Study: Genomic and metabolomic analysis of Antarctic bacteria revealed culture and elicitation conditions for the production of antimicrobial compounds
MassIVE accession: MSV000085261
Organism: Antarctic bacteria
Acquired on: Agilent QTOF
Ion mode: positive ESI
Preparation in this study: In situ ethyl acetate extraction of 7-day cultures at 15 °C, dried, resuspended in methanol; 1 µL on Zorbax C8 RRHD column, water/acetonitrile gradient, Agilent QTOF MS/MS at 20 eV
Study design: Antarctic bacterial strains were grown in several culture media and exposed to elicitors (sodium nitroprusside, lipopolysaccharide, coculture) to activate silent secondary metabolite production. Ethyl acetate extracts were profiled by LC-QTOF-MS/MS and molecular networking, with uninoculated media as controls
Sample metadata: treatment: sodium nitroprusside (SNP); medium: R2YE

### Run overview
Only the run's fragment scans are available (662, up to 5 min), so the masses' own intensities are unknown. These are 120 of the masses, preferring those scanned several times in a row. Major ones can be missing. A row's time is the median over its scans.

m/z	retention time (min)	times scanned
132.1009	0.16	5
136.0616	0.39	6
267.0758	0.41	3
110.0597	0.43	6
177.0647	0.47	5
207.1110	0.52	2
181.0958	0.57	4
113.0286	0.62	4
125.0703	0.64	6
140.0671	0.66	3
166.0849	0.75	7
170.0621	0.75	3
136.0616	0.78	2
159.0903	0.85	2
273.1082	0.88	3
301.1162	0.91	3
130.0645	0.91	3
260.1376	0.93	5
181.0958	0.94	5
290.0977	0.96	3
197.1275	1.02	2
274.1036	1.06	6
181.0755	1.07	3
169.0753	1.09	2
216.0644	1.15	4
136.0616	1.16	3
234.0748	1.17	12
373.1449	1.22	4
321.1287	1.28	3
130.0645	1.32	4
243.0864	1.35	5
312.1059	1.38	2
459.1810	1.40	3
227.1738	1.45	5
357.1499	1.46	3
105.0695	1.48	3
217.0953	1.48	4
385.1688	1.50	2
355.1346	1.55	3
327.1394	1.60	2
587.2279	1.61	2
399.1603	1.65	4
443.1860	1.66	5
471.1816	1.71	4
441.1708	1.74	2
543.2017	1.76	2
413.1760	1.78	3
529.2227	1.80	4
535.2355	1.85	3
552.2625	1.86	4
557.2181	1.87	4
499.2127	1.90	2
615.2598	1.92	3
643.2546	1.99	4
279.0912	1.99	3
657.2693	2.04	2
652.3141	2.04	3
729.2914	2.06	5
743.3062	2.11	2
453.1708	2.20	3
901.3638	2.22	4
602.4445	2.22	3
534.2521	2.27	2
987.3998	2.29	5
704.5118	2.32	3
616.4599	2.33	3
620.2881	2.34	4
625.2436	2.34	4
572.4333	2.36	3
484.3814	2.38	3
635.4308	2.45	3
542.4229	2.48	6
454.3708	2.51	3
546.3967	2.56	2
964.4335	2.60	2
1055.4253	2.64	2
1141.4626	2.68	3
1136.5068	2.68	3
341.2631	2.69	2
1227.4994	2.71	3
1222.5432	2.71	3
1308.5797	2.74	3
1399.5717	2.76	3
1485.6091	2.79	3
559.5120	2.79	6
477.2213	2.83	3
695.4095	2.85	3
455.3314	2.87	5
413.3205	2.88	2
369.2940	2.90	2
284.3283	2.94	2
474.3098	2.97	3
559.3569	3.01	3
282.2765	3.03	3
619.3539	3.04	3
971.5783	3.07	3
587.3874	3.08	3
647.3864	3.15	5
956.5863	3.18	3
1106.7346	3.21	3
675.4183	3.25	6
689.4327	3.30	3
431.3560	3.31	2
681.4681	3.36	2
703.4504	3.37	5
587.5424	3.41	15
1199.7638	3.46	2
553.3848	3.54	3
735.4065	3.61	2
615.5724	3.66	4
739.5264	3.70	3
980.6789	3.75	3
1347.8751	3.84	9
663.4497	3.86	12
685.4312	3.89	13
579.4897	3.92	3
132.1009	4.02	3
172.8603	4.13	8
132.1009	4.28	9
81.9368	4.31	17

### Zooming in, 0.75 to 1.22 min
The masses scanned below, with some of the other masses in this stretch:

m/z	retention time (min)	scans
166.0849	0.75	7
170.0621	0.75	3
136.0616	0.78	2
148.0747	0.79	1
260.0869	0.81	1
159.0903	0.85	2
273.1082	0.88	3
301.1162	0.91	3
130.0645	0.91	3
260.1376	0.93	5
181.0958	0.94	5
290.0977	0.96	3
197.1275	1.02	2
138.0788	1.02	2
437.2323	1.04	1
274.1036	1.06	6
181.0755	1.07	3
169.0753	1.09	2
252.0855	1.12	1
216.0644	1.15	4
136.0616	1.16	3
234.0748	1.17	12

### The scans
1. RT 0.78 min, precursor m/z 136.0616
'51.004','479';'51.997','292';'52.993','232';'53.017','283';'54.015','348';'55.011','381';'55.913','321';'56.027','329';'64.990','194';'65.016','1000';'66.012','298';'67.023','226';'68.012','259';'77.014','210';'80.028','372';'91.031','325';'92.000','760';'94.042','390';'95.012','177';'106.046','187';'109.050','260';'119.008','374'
Tentative composition C5H6N5+. Much of the strong signal is not assigned to this ion.

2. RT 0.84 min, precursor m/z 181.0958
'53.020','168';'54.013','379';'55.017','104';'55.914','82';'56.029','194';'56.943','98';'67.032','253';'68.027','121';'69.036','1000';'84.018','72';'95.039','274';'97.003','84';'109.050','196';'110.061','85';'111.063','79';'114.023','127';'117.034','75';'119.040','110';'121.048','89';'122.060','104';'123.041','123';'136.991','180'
Tentative composition C9H13N2O2+. This scan alone may not settle the call. Much of the strong signal is not assigned to this ion.

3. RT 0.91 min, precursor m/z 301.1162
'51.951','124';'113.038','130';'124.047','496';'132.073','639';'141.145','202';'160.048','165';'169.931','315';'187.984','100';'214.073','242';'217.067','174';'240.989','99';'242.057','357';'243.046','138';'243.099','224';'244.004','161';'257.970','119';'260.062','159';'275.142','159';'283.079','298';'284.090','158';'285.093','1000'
Tentative composition C16H17N2O4+. This scan alone may not settle the call.

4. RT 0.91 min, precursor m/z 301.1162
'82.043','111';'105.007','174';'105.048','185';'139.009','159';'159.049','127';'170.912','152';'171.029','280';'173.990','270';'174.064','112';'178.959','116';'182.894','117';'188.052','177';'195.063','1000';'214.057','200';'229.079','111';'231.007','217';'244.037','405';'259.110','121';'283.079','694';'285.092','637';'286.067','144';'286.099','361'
Tentative composition C16H17N2O4+. This scan alone may not settle the call.

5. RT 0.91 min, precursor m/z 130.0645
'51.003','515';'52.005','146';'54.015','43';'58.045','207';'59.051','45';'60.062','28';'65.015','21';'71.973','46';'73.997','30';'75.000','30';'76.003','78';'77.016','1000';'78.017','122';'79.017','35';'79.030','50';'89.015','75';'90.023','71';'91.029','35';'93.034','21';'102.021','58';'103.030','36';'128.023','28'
Tentative composition C9H8N+. This scan alone may not settle the call. Much of the strong signal is not assigned to this ion.

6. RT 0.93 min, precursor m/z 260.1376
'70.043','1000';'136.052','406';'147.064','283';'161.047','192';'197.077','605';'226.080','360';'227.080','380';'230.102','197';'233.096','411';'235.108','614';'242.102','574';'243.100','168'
Tentative composition C14H18N3O2+. This ion alone may not settle the call.

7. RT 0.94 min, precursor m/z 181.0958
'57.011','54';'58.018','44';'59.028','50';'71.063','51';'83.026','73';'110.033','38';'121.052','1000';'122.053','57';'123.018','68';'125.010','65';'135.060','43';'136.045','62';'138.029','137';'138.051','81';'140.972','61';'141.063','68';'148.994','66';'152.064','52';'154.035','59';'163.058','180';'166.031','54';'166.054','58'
Tentative composition C9H13N2O2+. This scan alone may not settle the call. Estimated probability 0.88.
Peak assignments:
  123.018 C5H3N2O2+ (loss of C4H10)

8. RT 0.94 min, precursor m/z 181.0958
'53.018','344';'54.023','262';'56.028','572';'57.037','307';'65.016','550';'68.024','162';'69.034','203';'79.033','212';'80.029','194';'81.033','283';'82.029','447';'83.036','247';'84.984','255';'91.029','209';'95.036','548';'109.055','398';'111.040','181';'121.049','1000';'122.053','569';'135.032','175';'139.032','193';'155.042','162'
Tentative composition C9H13N2O2+. This scan alone may not settle the call. Much of the strong signal is not assigned to this ion.

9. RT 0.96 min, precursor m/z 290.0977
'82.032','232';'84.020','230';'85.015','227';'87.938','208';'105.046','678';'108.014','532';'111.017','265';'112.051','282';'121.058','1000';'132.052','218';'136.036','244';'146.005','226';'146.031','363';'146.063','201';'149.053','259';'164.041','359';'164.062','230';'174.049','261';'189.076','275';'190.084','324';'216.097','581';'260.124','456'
Losses from the precursor: C2H2O3 to 216.097. Small ions: 111.017 C4H3N2O2+. No confident formula. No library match.

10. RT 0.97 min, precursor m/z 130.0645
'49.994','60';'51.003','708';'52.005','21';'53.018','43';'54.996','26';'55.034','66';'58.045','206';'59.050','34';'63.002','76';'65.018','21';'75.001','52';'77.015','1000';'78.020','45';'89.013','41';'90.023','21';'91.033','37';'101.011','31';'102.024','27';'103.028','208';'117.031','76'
Ion formula C9H8N+; adduct and structure open. This scan alone may not settle the call. Much of the strong signal is not assigned to this ion.

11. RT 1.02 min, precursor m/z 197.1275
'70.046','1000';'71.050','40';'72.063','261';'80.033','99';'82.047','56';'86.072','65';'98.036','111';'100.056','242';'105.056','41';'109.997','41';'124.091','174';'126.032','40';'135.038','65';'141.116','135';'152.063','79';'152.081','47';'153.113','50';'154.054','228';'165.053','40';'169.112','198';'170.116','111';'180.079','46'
Ion formula C10H17N2O2+; adduct and structure open. This scan alone may not settle the call. Much of the strong signal is not assigned to this ion.

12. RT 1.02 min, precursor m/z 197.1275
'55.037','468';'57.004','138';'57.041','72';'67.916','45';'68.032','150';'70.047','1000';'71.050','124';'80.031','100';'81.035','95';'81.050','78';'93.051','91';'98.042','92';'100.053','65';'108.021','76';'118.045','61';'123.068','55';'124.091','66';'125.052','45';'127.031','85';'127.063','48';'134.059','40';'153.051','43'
Ion formula C10H17N2O2+; adduct and structure open. This scan alone may not settle the call. Much of the strong signal is not assigned to this ion.

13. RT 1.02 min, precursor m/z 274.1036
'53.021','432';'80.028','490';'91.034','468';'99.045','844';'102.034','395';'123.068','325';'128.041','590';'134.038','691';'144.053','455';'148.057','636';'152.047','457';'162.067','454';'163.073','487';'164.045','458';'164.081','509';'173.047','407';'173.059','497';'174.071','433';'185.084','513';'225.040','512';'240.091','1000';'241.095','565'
Small ions: 102.034 C7H4N+, 99.045 C5H7O2+. No confident formula. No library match.

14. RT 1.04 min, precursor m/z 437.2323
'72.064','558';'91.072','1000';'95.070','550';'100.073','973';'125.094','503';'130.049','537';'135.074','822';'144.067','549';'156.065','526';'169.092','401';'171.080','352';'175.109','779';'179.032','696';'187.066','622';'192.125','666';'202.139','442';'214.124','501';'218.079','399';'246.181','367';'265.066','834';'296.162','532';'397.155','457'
Ion formula C18H38NaO10+; adduct and structure open. This ion alone may not settle the call.

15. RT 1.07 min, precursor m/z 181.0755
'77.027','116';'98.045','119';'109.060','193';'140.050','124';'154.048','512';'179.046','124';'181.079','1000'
Tentative composition C12H9N2+. This scan alone may not settle the call.

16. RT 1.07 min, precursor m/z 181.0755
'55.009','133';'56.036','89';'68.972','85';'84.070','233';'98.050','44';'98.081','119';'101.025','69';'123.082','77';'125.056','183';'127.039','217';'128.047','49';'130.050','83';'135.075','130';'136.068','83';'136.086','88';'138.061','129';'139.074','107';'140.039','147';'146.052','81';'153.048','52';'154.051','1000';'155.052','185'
Tentative composition C12H9N2+. This scan alone may not settle the call.

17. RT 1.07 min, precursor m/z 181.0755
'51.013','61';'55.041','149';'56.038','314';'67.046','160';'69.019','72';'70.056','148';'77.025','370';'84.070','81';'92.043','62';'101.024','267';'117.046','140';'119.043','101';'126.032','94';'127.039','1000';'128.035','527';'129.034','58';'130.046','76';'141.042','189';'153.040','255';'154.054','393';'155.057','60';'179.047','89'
Ion formula C12H9N2+; adduct and structure open. This scan alone may not settle the call. Much of the strong signal is not assigned to this ion.

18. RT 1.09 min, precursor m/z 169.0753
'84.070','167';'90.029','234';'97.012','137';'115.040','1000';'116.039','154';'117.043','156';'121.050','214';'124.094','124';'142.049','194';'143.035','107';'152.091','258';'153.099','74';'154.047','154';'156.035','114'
Ion formula C11H9N2+; adduct and structure open. This scan alone may not settle the call.

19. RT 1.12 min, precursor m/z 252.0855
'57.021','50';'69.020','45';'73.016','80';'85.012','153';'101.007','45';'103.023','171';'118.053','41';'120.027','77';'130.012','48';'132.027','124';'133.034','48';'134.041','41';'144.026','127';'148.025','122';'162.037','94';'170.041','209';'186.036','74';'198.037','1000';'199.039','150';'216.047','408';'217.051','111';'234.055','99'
Tentative composition C12H14NO5+. This ion alone may not settle the call.

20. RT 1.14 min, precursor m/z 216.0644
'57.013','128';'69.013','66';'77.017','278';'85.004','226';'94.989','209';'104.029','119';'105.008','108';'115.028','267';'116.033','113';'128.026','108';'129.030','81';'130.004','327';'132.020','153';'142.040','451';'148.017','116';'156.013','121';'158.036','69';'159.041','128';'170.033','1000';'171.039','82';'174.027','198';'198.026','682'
Tentative composition C12H10NO3+. This scan alone may not settle the call. Much of the strong signal is not assigned to this ion.

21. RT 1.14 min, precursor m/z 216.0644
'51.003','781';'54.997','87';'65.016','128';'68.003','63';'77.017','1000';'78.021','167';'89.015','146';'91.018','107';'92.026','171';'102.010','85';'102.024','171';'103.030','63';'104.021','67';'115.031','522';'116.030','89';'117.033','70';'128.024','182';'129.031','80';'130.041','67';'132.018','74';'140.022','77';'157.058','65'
Tentative composition C12H10NO3+. This scan alone may not settle the call. Much of the strong signal is not assigned to this ion.

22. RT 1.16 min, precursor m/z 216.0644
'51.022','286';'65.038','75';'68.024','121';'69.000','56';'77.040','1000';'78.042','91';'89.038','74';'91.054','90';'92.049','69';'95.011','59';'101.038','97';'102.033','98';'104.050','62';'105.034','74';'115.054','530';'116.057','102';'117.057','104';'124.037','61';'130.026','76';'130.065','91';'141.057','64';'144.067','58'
Tentative composition C12H10NO3+. Estimated probability 0.77.
Peak assignments:
  130.065 C9H8N+ (loss of C3H2O3)
  115.054 C9H7+
  105.034 C7H5O+
  104.050 C7H6N+
  102.033 C7H4N+
  101.038 C8H5+
  92.049 C6H6N+
  91.054 C7H7+
  89.038 C7H5+
  77.040 C6H5+
  65.038 C5H5+
  51.022 C4H3+

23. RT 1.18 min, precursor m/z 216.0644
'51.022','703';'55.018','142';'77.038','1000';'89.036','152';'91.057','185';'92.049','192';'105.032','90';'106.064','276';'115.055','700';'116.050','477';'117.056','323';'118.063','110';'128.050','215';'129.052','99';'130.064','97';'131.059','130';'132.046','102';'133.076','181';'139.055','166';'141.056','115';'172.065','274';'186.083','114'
Tentative composition C12H10NO3+. Estimated probability 0.83.
Peak assignments:
  139.055 C11H7+ (loss of CH3NO3)
  130.064 C9H8N+ (loss of C3H2O3)
  128.050 C9H6N+ (loss of C3H4O3)
  116.050 C8H6N+
  115.055 C9H7+
  105.032 C7H5O+
  92.049 C6H6N+
  77.038 C6H5+
  55.018 C3H3O+
  51.022 C4H3+

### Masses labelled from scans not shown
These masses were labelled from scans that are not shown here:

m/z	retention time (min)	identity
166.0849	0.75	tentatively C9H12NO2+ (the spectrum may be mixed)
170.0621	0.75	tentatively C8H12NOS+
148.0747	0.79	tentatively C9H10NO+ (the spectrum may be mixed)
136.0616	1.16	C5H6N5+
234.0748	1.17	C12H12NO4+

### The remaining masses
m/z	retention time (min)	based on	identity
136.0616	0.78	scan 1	tentatively C5H6N5+ (the spectrum may be mixed)
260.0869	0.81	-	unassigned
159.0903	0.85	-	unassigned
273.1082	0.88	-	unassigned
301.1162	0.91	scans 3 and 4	tentatively C16H17N2O4+
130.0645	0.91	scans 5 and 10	tentatively C9H8N+ (the spectrum may be mixed)
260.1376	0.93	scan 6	tentatively C14H18N3O2+
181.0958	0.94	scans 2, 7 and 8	tentatively C9H13N2O2+ (the spectrum may be mixed)
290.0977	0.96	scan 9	unassigned
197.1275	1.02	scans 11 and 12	probably C10H17N2O2+ (the spectrum may be mixed)
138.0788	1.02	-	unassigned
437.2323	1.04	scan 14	probably C18H38NaO10+
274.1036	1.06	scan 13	unassigned
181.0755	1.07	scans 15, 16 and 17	tentatively C12H9N2+
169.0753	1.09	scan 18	probably C11H9N2+
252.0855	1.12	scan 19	tentatively C12H14NO5+
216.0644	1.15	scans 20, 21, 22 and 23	tentatively C12H10NO3+ (the spectrum may be mixed)